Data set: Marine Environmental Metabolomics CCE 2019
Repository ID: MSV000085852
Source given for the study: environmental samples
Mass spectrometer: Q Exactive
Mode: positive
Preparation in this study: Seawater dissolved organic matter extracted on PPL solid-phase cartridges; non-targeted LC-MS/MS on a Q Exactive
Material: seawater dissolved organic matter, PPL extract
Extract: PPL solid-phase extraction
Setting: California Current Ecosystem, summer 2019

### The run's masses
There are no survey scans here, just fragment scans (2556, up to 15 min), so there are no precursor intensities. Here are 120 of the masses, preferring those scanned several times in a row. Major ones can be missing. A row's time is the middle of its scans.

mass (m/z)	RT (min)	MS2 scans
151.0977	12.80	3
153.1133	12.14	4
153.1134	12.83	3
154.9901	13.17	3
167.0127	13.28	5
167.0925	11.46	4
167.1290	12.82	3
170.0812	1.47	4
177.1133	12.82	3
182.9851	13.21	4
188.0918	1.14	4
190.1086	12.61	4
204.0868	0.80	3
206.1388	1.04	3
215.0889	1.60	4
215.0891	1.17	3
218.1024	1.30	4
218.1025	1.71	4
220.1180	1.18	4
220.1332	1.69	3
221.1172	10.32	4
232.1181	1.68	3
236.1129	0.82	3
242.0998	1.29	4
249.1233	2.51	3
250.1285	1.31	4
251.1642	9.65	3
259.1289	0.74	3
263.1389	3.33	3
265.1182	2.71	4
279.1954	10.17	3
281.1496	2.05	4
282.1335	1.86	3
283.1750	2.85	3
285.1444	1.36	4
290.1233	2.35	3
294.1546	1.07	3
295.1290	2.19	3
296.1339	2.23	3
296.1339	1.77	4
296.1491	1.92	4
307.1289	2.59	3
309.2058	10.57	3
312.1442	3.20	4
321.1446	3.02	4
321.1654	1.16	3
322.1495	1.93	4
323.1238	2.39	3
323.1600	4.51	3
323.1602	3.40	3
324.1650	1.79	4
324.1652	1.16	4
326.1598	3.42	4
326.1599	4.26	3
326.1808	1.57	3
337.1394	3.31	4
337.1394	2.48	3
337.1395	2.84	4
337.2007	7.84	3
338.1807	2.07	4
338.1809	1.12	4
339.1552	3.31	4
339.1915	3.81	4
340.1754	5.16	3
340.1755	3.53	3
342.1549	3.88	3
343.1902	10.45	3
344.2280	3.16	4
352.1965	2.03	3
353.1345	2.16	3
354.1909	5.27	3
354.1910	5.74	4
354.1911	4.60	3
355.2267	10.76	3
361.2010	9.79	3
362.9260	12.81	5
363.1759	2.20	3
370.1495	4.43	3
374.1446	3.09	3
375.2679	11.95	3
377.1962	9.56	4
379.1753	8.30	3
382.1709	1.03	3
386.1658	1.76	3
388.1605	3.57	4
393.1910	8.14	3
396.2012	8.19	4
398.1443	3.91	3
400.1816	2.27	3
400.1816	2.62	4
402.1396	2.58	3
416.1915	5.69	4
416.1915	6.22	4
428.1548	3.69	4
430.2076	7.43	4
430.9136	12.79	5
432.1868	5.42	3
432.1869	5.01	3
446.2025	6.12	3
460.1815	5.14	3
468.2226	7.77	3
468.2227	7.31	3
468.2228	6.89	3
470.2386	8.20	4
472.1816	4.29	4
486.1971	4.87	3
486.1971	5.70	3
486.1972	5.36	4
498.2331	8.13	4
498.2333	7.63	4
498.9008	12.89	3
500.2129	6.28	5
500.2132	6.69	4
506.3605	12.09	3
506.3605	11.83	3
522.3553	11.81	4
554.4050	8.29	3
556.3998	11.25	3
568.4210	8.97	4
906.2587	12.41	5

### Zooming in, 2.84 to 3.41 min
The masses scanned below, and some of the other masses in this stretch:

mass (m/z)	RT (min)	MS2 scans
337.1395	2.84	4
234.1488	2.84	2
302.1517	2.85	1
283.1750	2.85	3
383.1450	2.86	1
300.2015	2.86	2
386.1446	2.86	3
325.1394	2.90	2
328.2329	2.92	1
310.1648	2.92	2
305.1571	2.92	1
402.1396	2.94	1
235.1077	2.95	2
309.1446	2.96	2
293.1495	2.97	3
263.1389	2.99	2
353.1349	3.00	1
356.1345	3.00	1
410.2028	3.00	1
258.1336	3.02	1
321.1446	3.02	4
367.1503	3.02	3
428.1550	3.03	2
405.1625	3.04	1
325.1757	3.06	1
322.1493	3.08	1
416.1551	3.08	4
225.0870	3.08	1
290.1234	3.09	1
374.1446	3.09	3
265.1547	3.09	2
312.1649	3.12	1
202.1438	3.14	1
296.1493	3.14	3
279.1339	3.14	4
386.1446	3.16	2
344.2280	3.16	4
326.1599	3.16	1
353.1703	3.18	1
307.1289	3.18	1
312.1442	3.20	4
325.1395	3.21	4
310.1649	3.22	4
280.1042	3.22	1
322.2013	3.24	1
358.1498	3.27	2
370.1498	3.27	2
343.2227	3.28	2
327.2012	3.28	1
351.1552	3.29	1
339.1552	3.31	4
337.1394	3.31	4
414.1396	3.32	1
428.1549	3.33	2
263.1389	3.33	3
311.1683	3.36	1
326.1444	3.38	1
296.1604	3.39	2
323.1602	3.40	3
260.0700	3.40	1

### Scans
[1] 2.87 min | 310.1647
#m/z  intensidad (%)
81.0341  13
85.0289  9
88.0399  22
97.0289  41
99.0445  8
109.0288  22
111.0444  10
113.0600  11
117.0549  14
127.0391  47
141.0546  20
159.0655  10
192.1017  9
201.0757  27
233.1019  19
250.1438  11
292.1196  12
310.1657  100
Ion formula probably C16H24NO5+.
Peak formulas, by exact mass:
- 81.0341 = C5H5O+
- 85.0289 = C4H5O2+
- 88.0399 = C3H6NO2+
- 97.0289 = C5H5O2+
- 99.0445 = C5H7O2+
- 109.0288 = C6H5O2+
- 111.0444 = C6H7O2+
- 113.0600 = C6H9O2+
- 117.0549 = C5H9O3+
- 127.0391 = C6H7O3+
- 141.0546 = C7H9O3+
- 159.0655 = C7H11O4+
- 192.1017 = C11H14NO2+
- 201.0757 = C9H13O5+
- 250.1438 = C14H20NO3+ loss of C2H4O2
- 310.1657 = C16H24NO5+ (precursor)

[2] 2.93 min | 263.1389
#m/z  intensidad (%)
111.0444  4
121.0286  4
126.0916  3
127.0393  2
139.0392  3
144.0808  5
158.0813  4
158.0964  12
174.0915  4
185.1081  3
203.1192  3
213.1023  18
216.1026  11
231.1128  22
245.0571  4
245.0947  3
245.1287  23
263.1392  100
Ion formula C14H19N2O3+; adduct and structure open.
Peak formulas, by exact mass:
- 111.0444 = C6H7O2+
- 121.0286 = C7H5O2+
- 126.0916 = C7H12NO+
- 127.0393 = C6H7O3+
- 139.0392 = C7H7O3+
- 144.0808 = C10H10N+
- 158.0813 = C7H12NO3+
- 158.0964 = C11H12N+
- 174.0915 = C11H12NO+ loss of C3H7NO2
- 185.1081 = C12H13N2+ loss of C2H6O3
- 203.1192 = C12H15N2O+ loss of C2H4O2
- 213.1023 = C13H13N2O+
- 216.1026 = C13H14NO2+ loss of CH5NO
- 231.1128 = C13H15N2O2+ loss of CH4O
- 245.1287 = C14H17N2O2+ loss of H2O
- 263.1392 = C14H19N2O3+ (precursor)

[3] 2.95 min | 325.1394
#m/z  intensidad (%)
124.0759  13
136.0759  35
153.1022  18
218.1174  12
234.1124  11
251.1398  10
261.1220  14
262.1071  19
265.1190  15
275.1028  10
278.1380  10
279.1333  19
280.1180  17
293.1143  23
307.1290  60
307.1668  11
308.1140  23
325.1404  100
Ion formula C15H21N2O6+; adduct and structure open.
Peak formulas, by exact mass:
- 124.0759 = C7H10NO+
- 136.0759 = C8H10NO+
- 153.1022 = C8H13N2O+
- 218.1174 = C13H16NO2+
- 234.1124 = C13H16NO3+ loss of C2H5NO3
- 251.1398 = C13H19N2O3+ loss of C2H2O3
- 262.1071 = C14H16NO4+ loss of CH5NO2
- 265.1190 = C13H17N2O4+ loss of C2H4O2
- 275.1028 = C14H15N2O4+
- 280.1180 = C14H18NO5+ loss of CH3NO
- 293.1143 = C14H17N2O5+ loss of CH4O
- 307.1290 = C15H19N2O5+ loss of H2O
- 308.1140 = C15H18NO6+ loss of NH3
- 325.1404 = C15H21N2O6+ (precursor)

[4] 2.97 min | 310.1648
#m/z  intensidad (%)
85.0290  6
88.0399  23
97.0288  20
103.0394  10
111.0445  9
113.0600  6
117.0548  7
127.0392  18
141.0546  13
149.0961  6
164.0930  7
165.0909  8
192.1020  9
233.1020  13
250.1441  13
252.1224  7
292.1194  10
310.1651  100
Ion formula probably C16H24NO5+.
Peak formulas, by exact mass:
- 85.0290 = C4H5O2+
- 88.0399 = C3H6NO2+
- 97.0288 = C5H5O2+
- 103.0394 = C4H7O3+
- 111.0445 = C6H7O2+
- 113.0600 = C6H9O2+
- 117.0548 = C5H9O3+
- 127.0392 = C6H7O3+
- 141.0546 = C7H9O3+
- 149.0961 = C10H13O+
- 164.0930 = C6H14NO4+
- 165.0909 = C10H13O2+
- 192.1020 = C11H14NO2+
- 250.1441 = C14H20NO3+ loss of C2H4O2
- 310.1651 = C16H24NO5+ (precursor)

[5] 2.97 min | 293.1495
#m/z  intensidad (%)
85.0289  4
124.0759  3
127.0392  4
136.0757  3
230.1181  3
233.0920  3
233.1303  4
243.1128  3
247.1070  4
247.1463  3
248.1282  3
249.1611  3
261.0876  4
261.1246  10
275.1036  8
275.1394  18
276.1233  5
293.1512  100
Ion formula C15H21N2O4+; adduct and structure open.
Peak formulas, by exact mass:
- 85.0289 = C4H5O2+
- 124.0759 = C7H10NO+
- 127.0392 = C6H7O3+
- 136.0757 = C8H10NO+
- 230.1181 = C14H16NO2+ loss of CH5NO2
- 233.0920 = C12H13N2O3+ loss of C3H8O
- 243.1128 = C14H15N2O2+
- 248.1282 = C14H18NO3+ loss of CH3NO
- 249.1611 = C14H21N2O2+ loss of CO2
- 261.1246 = C14H17N2O3+ loss of CH4O
- 275.1394 = C15H19N2O3+ loss of H2O
- 276.1233 = C15H18NO4+ loss of NH3
- 293.1512 = C15H21N2O4+ (precursor)

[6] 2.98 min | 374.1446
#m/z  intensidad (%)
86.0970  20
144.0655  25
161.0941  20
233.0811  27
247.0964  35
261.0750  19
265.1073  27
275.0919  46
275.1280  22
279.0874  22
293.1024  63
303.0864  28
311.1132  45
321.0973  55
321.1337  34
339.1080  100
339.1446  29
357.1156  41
Ion formula C16H24NO9+; adduct and structure open.
Peak formulas, by exact mass:
- 233.0811 = C13H13O4+
- 247.0964 = C14H15O4+
- 265.1073 = C14H17O5+
- 275.0919 = C15H15O5+
- 279.0874 = C14H15O6+
- 293.1024 = C15H17O6+
- 303.0864 = C16H15O6+
- 311.1132 = C15H19O7+ loss of CH5NO2
- 321.0973 = C16H17O7+ loss of 2 H2O + NH3
- 339.1080 = C16H19O8+ loss of H2O + NH3

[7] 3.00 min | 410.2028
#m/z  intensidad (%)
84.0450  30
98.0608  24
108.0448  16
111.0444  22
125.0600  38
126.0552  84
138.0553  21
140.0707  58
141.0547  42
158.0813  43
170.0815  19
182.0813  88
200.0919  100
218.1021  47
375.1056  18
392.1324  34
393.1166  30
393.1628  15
By mass alone: 170.0815 C8H12NO3+, 158.0813 C7H12NO3+, 141.0547 C7H9O3+, 140.0707 C7H10NO2+, 138.0553 C7H8NO2+, 126.0552 C6H8NO2+, 125.0600 C7H9O2+, 111.0444 C6H7O2+, 108.0448 C6H6NO+, 98.0608 C5H8NO+, 84.0450 C4H6NO+. Candidate ion formulas, none certain: C17H32NO10+ 0.31. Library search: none.

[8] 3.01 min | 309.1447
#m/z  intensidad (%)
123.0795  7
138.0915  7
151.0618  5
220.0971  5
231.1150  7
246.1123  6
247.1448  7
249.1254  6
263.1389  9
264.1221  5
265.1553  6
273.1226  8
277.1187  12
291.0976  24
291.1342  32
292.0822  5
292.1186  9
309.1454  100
Ion formula C15H21N2O5+; adduct and structure open.
Peak formulas, by exact mass:
- 138.0915 = C8H12NO+
- 220.0971 = C12H14NO3+ loss of C3H7NO2
- 246.1123 = C14H16NO3+ loss of CH5NO2
- 247.1448 = C14H19N2O2+ loss of CH2O3
- 263.1389 = C14H19N2O3+ loss of CH2O2
- 265.1553 = C14H21N2O3+ loss of CO2
- 277.1187 = C14H17N2O4+ loss of CH4O
- 291.1342 = C15H19N2O4+ loss of H2O
- 292.1186 = C15H18NO5+ loss of NH3
- 309.1454 = C15H21N2O5+ (precursor)

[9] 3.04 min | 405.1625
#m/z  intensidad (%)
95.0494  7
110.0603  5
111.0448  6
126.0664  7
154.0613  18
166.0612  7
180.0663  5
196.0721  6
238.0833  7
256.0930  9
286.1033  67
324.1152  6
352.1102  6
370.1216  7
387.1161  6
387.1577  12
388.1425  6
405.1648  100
By mass alone: 154.0613 C6H8N3O2+, 126.0664 C5H8N3O+, 111.0448 C6H7O2+, 110.0603 C6H8NO+, 95.0494 C6H7O+. Formula: undetermined. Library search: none.

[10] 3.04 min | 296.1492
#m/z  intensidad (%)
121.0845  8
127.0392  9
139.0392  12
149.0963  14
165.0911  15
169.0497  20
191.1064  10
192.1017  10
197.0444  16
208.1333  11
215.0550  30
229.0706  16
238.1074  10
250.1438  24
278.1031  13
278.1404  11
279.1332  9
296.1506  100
Ion C15H22NO5+, likely [M+H]+ of C15H21NO5; structure open.
Peak formulas, by exact mass:
- 127.0392 = C6H7O3+
- 139.0392 = C7H7O3+
- 149.0963 = C10H13O+
- 165.0911 = C10H13O2+
- 169.0497 = C8H9O4+
- 191.1064 = C12H15O2+
- 192.1017 = C11H14NO2+
- 197.0444 = C9H9O5+ loss of C6H13N
- 208.1333 = C12H18NO2+ loss of C3H4O3
- 238.1074 = C12H16NO4+ loss of C3H6O
- 250.1438 = C14H20NO3+ loss of CH2O2
- 278.1404 = C15H20NO4+ loss of H2O
- 296.1506 = C15H22NO5+ (precursor)

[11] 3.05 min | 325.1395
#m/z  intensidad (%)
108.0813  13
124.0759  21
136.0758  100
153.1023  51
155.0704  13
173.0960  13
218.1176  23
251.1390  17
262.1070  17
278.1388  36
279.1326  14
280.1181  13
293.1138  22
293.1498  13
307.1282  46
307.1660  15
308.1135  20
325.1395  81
Ion formula C15H21N2O6+; adduct and structure open.
Peak formulas, by exact mass:
- 108.0813 = C7H10N+
- 124.0759 = C7H10NO+
- 136.0758 = C8H10NO+
- 153.1023 = C8H13N2O+
- 155.0704 = C8H11O3+
- 173.0960 = C12H13O+
- 218.1176 = C13H16NO2+
- 251.1390 = C13H19N2O3+ loss of C2H2O3
- 280.1181 = C14H18NO5+ loss of CH3NO
- 293.1138 = C14H17N2O5+ loss of CH4O
- 308.1135 = C15H18NO6+ loss of NH3
- 325.1395 = C15H21N2O6+ (precursor)

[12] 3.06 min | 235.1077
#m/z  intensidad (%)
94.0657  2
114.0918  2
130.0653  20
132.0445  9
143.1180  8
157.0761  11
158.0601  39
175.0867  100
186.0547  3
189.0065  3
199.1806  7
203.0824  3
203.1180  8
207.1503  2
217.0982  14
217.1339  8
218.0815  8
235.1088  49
Ion C12H15N2O3+, likely [M+H]+ of C12H14N2O3; structure open.
Structure candidates for C12H14N2O3 [M+H]+, most likely first:
- COC(=O)C(N)CC1C(=O)Nc2ccccc21 (in silico) (15%)
- COC(=O)CC1c2ccccc2NC(=O)C1N (5%)
- COC(=O)C1CC2c3ccccc3NOC2N1 (5%)
- COC(=O)C1CC2(O)c3ccccc3NC2N1 (5%)
- not listed (70%)
Peak formulas, by exact mass:
- 130.0653 = C9H8N+
- 132.0445 = C8H6NO+
- 157.0761 = C10H9N2+ loss of C2H6O3
- 158.0601 = C10H8NO+ loss of C2H7NO2
- 175.0867 = C10H11N2O+ loss of C2H4O2
- 217.0982 = C12H13N2O2+ loss of H2O
- 218.0815 = C12H12NO3+ loss of NH3
- 235.1088 = C12H15N2O3+ (precursor)

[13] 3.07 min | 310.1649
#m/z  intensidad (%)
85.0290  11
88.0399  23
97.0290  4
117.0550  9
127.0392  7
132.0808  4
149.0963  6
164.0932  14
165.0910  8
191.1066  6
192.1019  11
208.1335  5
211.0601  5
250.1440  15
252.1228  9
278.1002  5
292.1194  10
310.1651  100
Ion formula C16H24NO5+; adduct and structure open.
Peak formulas, by exact mass:
- 85.0290 = C4H5O2+
- 88.0399 = C3H6NO2+
- 97.0290 = C5H5O2+
- 117.0550 = C5H9O3+
- 127.0392 = C6H7O3+
- 132.0808 = C9H10N+
- 149.0963 = C10H13O+
- 164.0932 = C6H14NO4+
- 165.0910 = C10H13O2+
- 191.1066 = C12H15O2+
- 192.1019 = C11H14NO2+
- 208.1335 = C12H18NO2+
- 211.0601 = C10H11O5+ loss of C6H13N
- 250.1440 = C14H20NO3+ loss of C2H4O2
- 252.1228 = C13H18NO4+ loss of C3H6O
- 310.1651 = C16H24NO5+ (precursor)

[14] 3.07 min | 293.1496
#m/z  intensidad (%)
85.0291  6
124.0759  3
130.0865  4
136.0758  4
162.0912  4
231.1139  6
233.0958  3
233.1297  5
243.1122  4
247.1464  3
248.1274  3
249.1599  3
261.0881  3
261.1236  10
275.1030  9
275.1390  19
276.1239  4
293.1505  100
Ion formula C15H21N2O4+; adduct and structure open.
Peak formulas, by exact mass:
- 85.0291 = C4H5O2+
- 124.0759 = C7H10NO+
- 130.0865 = C6H12NO2+
- 136.0758 = C8H10NO+
- 162.0912 = C10H12NO+
- 231.1139 = C13H15N2O2+ loss of C2H6O2
- 233.1297 = C13H17N2O2+ loss of C2H4O2
- 249.1599 = C14H21N2O2+ loss of CO2
- 261.1236 = C14H17N2O3+ loss of CH4O
- 275.1390 = C15H19N2O3+ loss of H2O
- 276.1239 = C15H18NO4+ loss of NH3
- 293.1505 = C15H21N2O4+ (precursor)

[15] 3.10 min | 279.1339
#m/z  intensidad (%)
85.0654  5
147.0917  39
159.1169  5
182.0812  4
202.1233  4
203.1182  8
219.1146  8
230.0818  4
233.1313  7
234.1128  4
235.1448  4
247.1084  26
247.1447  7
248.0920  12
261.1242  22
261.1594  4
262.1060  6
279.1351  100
Ion formula C14H19N2O4+; adduct and structure open.
Peak formulas, by exact mass:
- 85.0654 = C5H9O+
- 147.0917 = C9H11N2+
- 159.1169 = C12H15+
- 182.0812 = C9H12NO3+ loss of C5H7NO
- 202.1233 = C13H16NO+ loss of CH3NO3
- 203.1182 = C12H15N2O+ loss of C2H4O3
- 230.0818 = C13H12NO3+
- 234.1128 = C13H16NO3+ loss of CH3NO
- 235.1448 = C13H19N2O2+ loss of CO2
- 247.1084 = C13H15N2O3+ loss of CH4O
- 248.0920 = C13H14NO4+ loss of CH5N
- 261.1242 = C14H17N2O3+ loss of H2O
- 279.1351 = C14H19N2O4+ (precursor)

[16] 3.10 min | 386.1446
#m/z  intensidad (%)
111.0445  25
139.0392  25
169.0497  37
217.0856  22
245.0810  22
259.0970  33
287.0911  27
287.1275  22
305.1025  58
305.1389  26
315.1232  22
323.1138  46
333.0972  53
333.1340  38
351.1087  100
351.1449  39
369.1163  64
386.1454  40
Ion C17H24NO9+, likely [M+NH4]+ of C17H20O9; structure open.
Peak formulas, by exact mass:
- 111.0445 = C6H7O2+
- 139.0392 = C7H7O3+
- 169.0497 = C8H9O4+
- 217.0856 = C13H13O3+
- 245.0810 = C14H13O4+
- 259.0970 = C15H15O4+
- 305.1025 = C16H17O6+
- 323.1138 = C16H19O7+ loss of CH5NO2
- 333.0972 = C17H17O7+ loss of 2 H2O + NH3
- 351.1087 = C17H19O8+ loss of H2O + NH3
- 386.1454 = C17H24NO9+ (precursor)

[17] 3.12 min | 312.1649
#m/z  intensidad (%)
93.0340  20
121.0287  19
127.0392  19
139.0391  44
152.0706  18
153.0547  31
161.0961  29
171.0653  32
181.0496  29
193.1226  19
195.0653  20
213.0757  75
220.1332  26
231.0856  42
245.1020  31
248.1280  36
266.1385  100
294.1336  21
Ion formula probably C12H26NO8+.
Peak formulas, by exact mass:
- 93.0340 = C6H5O+
- 121.0287 = C7H5O2+
- 127.0392 = C6H7O3+
- 139.0391 = C7H7O3+
- 152.0706 = C8H10NO2+
- 153.0547 = C8H9O3+
- 161.0961 = C11H13O+
- 171.0653 = C8H11O4+
- 181.0496 = C9H9O4+
- 195.0653 = C10H11O4+
- 213.0757 = C10H13O5+
- 245.1020 = C11H17O6+

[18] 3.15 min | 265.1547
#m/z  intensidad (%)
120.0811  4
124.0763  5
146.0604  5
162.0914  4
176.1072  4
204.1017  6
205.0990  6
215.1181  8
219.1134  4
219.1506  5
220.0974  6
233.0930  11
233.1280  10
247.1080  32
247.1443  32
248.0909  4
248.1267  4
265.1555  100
Ion formula C14H21N2O3+; adduct and structure open.
Peak formulas, by exact mass:
- 120.0811 = C8H10N+
- 124.0763 = C7H10NO+
- 146.0604 = C9H8NO+
- 162.0914 = C10H12NO+
- 176.1072 = C11H14NO+ loss of C3H7NO2
- 204.1017 = C12H14NO2+ loss of C2H7NO
- 215.1181 = C13H15N2O+
- 219.1134 = C12H15N2O2+ loss of C2H6O
- 219.1506 = C13H19N2O+ loss of CH2O2
- 220.0974 = C12H14NO3+ loss of C2H7N
- 247.1443 = C14H19N2O2+ loss of H2O
- 265.1555 = C14H21N2O3+ (precursor)

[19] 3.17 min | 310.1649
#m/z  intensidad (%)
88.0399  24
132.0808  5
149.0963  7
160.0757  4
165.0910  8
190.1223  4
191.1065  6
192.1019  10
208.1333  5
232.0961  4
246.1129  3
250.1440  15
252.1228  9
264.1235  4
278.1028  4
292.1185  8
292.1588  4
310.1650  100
Ion formula C16H24NO5+; adduct and structure open.
Peak formulas, by exact mass:
- 88.0399 = C3H6NO2+
- 132.0808 = C9H10N+
- 149.0963 = C10H13O+
- 160.0757 = C10H10NO+
- 165.0910 = C10H13O2+
- 190.1223 = C12H16NO+
- 191.1065 = C12H15O2+
- 192.1019 = C11H14NO2+
- 208.1333 = C12H18NO2+
- 246.1129 = C14H16NO3+
- 250.1440 = C14H20NO3+ loss of C2H4O2
- 264.1235 = C14H18NO4+ loss of C2H6O
- 310.1650 = C16H24NO5+ (precursor)

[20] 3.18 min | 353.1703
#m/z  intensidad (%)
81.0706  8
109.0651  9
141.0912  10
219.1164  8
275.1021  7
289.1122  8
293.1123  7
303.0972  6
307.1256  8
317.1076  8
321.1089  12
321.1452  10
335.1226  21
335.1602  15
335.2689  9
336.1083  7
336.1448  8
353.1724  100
Ion formula probably C17H25N2O6+. Another ion of the same compound would help confirm this.

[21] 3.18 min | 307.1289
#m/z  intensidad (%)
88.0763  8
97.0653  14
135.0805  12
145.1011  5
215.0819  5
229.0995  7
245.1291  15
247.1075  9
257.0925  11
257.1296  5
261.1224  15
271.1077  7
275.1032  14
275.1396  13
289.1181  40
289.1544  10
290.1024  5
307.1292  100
Ion formula probably C15H19N2O5+.
Peak formulas, by exact mass:
- 88.0763 = C4H10NO+
- 97.0653 = C6H9O+
- 135.0805 = C9H11O+
- 215.0819 = C12H11N2O2+ loss of C3H8O3
- 245.1291 = C14H17N2O2+ loss of CH2O3
- 247.1075 = C13H15N2O3+ loss of C2H4O2
- 257.0925 = C14H13N2O3+
- 271.1077 = C15H15N2O3+ loss of 2 H2O
- 275.1032 = C14H15N2O4+ loss of CH4O
- 290.1024 = C15H16NO5+ loss of NH3
- 307.1292 = C15H19N2O5+ (precursor)

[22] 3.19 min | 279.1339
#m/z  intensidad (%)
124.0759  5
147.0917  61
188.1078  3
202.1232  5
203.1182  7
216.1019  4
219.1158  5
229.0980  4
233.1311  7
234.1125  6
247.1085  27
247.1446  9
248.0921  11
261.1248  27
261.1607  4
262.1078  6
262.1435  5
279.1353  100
Ion formula C14H19N2O4+; adduct and structure open.
Peak formulas, by exact mass:
- 124.0759 = C7H10NO+
- 147.0917 = C9H11N2+
- 188.1078 = C12H14NO+ loss of C2H5NO3
- 202.1232 = C13H16NO+ loss of CH3NO3
- 203.1182 = C12H15N2O+ loss of C2H4O3
- 216.1019 = C13H14NO2+ loss of CH5NO2
- 229.0980 = C13H13N2O2+
- 234.1125 = C13H16NO3+ loss of CH3NO
- 247.1085 = C13H15N2O3+ loss of CH4O
- 248.0921 = C13H14NO4+ loss of CH5N
- 261.1248 = C14H17N2O3+ loss of H2O
- 262.1078 = C14H16NO4+ loss of NH3
- 279.1353 = C14H19N2O4+ (precursor)

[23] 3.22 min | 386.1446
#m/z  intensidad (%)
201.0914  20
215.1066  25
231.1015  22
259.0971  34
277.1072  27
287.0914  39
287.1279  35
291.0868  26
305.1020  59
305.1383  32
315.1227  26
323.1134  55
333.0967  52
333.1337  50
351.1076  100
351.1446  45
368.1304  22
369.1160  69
Ion C17H24NO9+, likely [M+NH4]+ of C17H20O9; structure open.
Peak formulas, by exact mass:
- 201.0914 = C13H13O2+
- 215.1066 = C14H15O2+
- 231.1015 = C14H15O3+
- 259.0971 = C15H15O4+
- 277.1072 = C15H17O5+
- 287.0914 = C16H15O5+
- 291.0868 = C15H15O6+
- 305.1020 = C16H17O6+
- 323.1134 = C16H19O7+ loss of CH5NO2
- 333.0967 = C17H17O7+ loss of 2 H2O + NH3
- 351.1076 = C17H19O8+ loss of H2O + NH3

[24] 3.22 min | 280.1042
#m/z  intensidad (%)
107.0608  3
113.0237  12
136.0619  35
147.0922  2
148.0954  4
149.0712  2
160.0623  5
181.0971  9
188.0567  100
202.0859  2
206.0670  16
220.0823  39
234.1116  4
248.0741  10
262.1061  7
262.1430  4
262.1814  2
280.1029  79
By mass alone: 160.0623 C7H6N5+, 136.0619 C5H6N5+, 113.0237 C5H5O3+. Formula: undetermined. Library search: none.

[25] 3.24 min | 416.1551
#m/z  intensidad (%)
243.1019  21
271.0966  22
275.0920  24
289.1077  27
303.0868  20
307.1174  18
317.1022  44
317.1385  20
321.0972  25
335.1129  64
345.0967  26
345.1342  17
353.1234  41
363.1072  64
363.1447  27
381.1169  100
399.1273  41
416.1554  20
Ion C18H26NO10+, likely [M+NH4]+ of C18H22O10; structure open.
Peak formulas, by exact mass:
- 243.1019 = C15H15O3+
- 271.0966 = C16H15O4+
- 275.0920 = C15H15O5+
- 289.1077 = C16H17O5+
- 303.0868 = C16H15O6+
- 317.1022 = C17H17O6+
- 321.0972 = C16H17O7+
- 335.1129 = C17H19O7+
- 353.1234 = C17H21O8+ loss of CH5NO2
- 416.1554 = C18H26NO10+ (precursor)

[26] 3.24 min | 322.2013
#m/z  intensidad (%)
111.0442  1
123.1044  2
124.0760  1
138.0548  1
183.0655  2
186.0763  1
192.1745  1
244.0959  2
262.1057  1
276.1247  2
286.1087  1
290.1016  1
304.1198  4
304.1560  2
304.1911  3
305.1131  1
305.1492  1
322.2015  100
Ion formula probably C18H28NO4+.
Peak formulas, by exact mass:
- 111.0442 = C6H7O2+
- 124.0760 = C7H10NO+
- 138.0548 = C7H8NO2+
- 183.0655 = C9H11O4+
- 186.0763 = C8H12NO4+
- 192.1745 = C13H22N+
- 304.1911 = C18H26NO3+ loss of H2O
- 322.2015 = C18H28NO4+ (precursor)

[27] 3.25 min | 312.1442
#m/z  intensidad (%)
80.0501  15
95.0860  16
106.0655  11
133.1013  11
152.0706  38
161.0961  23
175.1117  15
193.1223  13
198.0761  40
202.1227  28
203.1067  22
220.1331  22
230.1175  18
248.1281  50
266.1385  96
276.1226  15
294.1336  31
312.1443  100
Level 2: 3-Pyrrolidineacetic acid, 2-carboxy-4-[(1Z,3E,5R)-5-carboxy-1-methyl-1,3-hexadien-1-yl]-, (2S,3S,4S)- | C15H21NO6 | [M+H]+ | CC(=CC=CC(C)C(=O)O)C1CNC(C(=O)O)C1CC(=O)O. (Organic acids and derivatives > Carboxylic acids and derivatives).
Peak formulas, by exact mass:
- 80.0501 = C5H6N+
- 95.0860 = C7H11+
- 106.0655 = C7H8N+
- 133.1013 = C10H13+
- 152.0706 = C8H10NO2+
- 161.0961 = C11H13O+
- 175.1117 = C12H15O+
- 193.1223 = C12H17O2+
- 198.0761 = C9H12NO4+
- 202.1227 = C13H16NO+
- 203.1067 = C13H15O2+
- 220.1331 = C13H18NO2+ loss of C2H4O4
- 230.1175 = C14H16NO2+
- 248.1281 = C14H18NO3+ loss of CH2O2 + H2O
- 266.1385 = C14H20NO4+ loss of CH2O2
- 294.1336 = C15H20NO5+ loss of H2O
- 312.1443 = C15H22NO6+ (precursor)

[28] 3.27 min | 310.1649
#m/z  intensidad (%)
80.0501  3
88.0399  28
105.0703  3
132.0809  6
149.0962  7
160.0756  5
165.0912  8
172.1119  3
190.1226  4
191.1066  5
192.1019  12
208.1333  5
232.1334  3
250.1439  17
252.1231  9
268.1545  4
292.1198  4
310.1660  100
Ion formula C16H24NO5+; adduct and structure open.
Peak formulas, by exact mass:
- 80.0501 = C5H6N+
- 88.0399 = C3H6NO2+
- 105.0703 = C8H9+
- 132.0809 = C9H10N+
- 149.0962 = C10H13O+
- 160.0756 = C10H10NO+
- 165.0912 = C10H13O2+
- 172.1119 = C12H14N+
- 190.1226 = C12H16NO+
- 191.1066 = C12H15O2+
- 192.1019 = C11H14NO2+
- 208.1333 = C12H18NO2+
- 232.1334 = C14H18NO2+ loss of C2H6O3
- 250.1439 = C14H20NO3+ loss of C2H4O2
- 252.1231 = C13H18NO4+ loss of C3H6O
- 268.1545 = C14H22NO4+ loss of C2H2O
- 310.1660 = C16H24NO5+ (precursor)

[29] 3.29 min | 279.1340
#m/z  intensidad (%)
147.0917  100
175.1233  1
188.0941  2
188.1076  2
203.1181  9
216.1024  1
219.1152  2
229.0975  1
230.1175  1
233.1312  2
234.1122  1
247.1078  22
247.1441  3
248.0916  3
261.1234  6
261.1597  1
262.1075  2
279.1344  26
Ion formula C14H19N2O4+; adduct and structure open. Class: Nucleoside and nucleotide analogues.
Peak formulas, by exact mass:
- 147.0917 = C9H11N2+
- 203.1181 = C12H15N2O+ loss of C2H4O3
- 247.1078 = C13H15N2O3+ loss of CH4O
- 261.1234 = C14H17N2O3+ loss of H2O
- 279.1344 = C14H19N2O4+ (precursor)

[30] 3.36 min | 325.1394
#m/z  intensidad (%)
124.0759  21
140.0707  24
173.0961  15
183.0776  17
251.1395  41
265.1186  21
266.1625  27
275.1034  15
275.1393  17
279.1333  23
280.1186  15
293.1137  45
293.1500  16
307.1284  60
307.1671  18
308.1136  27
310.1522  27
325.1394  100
Ion formula C15H21N2O6+; adduct and structure open.
Peak formulas, by exact mass:
- 124.0759 = C7H10NO+
- 140.0707 = C7H10NO2+
- 173.0961 = C12H13O+
- 183.0776 = C8H11N2O3+
- 251.1395 = C13H19N2O3+ loss of C2H2O3
- 265.1186 = C13H17N2O4+ loss of C2H4O2
- 275.1034 = C14H15N2O4+
- 280.1186 = C14H18NO5+ loss of CH3NO
- 293.1137 = C14H17N2O5+ loss of CH4O
- 308.1136 = C15H18NO6+ loss of NH3
- 325.1394 = C15H21N2O6+ (precursor)

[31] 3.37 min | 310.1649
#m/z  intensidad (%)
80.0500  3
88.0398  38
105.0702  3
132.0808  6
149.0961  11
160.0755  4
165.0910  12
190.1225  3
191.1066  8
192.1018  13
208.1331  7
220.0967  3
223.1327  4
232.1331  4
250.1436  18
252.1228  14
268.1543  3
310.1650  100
Ion formula C16H24NO5+; adduct and structure open.
Peak formulas, by exact mass:
- 80.0500 = C5H6N+
- 88.0398 = C3H6NO2+
- 105.0702 = C8H9+
- 132.0808 = C9H10N+
- 149.0961 = C10H13O+
- 160.0755 = C10H10NO+
- 165.0910 = C10H13O2+
- 190.1225 = C12H16NO+
- 191.1066 = C12H15O2+
- 192.1018 = C11H14NO2+
- 208.1331 = C12H18NO2+
- 220.0967 = C12H14NO3+ loss of C4H10O2
- 223.1327 = C13H19O3+ loss of C3H5NO2
- 232.1331 = C14H18NO2+ loss of C2H6O3
- 250.1436 = C14H20NO3+ loss of C2H4O2
- 252.1228 = C13H18NO4+ loss of C3H6O
- 268.1543 = C14H22NO4+ loss of C2H2O
- 310.1650 = C16H24NO5+ (precursor)

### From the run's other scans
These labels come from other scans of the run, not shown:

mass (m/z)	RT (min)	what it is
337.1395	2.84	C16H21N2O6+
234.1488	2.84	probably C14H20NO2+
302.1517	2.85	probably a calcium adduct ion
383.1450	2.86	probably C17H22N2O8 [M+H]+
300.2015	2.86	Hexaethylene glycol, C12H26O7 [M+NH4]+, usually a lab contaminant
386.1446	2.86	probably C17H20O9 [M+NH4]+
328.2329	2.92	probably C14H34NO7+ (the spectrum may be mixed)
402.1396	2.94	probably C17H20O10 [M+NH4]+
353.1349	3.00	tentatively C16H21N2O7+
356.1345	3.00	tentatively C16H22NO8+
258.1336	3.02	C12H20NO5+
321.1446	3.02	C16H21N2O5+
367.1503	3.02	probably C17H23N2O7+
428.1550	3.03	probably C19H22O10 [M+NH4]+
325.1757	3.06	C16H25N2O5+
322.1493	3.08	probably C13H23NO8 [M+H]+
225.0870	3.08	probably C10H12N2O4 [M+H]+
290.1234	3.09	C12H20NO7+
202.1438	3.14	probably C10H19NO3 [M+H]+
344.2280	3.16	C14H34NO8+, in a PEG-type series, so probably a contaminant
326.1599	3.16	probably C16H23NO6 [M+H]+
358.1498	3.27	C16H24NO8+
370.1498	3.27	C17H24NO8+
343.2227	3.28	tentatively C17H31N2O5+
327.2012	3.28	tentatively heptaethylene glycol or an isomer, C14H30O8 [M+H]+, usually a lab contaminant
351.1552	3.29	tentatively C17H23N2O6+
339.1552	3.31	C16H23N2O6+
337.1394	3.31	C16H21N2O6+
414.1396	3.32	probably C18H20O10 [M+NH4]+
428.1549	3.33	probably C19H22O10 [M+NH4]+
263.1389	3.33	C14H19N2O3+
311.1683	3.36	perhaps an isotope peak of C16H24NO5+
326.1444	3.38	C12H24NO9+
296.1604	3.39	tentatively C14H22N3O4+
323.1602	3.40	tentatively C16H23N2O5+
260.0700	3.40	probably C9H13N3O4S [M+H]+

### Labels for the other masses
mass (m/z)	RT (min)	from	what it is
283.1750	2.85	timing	probably [M+H]+ of the molecule that gives 300.2015 (Hexaethylene glycol), usually a lab contaminant
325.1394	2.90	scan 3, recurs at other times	C15H21N2O6+ (perhaps background, or a peak's tail)
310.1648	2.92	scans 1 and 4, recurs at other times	tentatively C16H24NO5+ (perhaps background, or a peak's tail)
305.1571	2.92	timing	probably [M+Na]+ of the molecule that gives 300.2015 (Hexaethylene glycol), usually a lab contaminant
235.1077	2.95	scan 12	probably C12H14N2O3 [M+H]+
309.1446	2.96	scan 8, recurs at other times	C15H21N2O5+ (perhaps background, or a peak's tail)
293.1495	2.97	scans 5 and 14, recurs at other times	C15H21N2O4+ (perhaps background, or a peak's tail)
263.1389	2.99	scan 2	C14H19N2O3+
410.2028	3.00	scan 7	unassigned
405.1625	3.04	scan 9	unassigned
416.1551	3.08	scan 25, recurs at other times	probably C18H22O10 [M+NH4]+ (perhaps background, or a peak's tail)
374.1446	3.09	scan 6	C16H24NO9+
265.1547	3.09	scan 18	C14H21N2O3+
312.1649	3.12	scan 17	tentatively C12H26NO8+
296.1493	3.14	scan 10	probably C15H21NO5 [M+H]+
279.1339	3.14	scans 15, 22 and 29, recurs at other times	C14H19N2O4+ (perhaps background, or a peak's tail)
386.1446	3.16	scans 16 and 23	probably C17H20O9 [M+NH4]+
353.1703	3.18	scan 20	tentatively C17H25N2O6+
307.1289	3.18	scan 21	tentatively C15H19N2O5+
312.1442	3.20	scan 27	putatively 3-Pyrrolidineacetic acid, 2-carboxy-4-[(1Z,3E,5R)-5-carboxy-1-methyl-1,3-hexadien-1-yl]-, (2S,3S,4S)-, C15H21NO6 [M+H]+
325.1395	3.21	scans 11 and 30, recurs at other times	C15H21N2O6+ (perhaps background, or a peak's tail)
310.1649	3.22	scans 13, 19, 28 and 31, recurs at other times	C16H24NO5+ (perhaps background, or a peak's tail)
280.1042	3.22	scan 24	unassigned
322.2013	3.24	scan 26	tentatively C18H28NO4+

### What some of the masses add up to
- At 2.86 min, 3 masses probably come from one molecule, Hexaethylene glycol (C12H26O7), usually a lab contaminant: 300.2015 [M+NH4]+, 283.1750 [M+H]+ and 305.1571 [M+Na]+.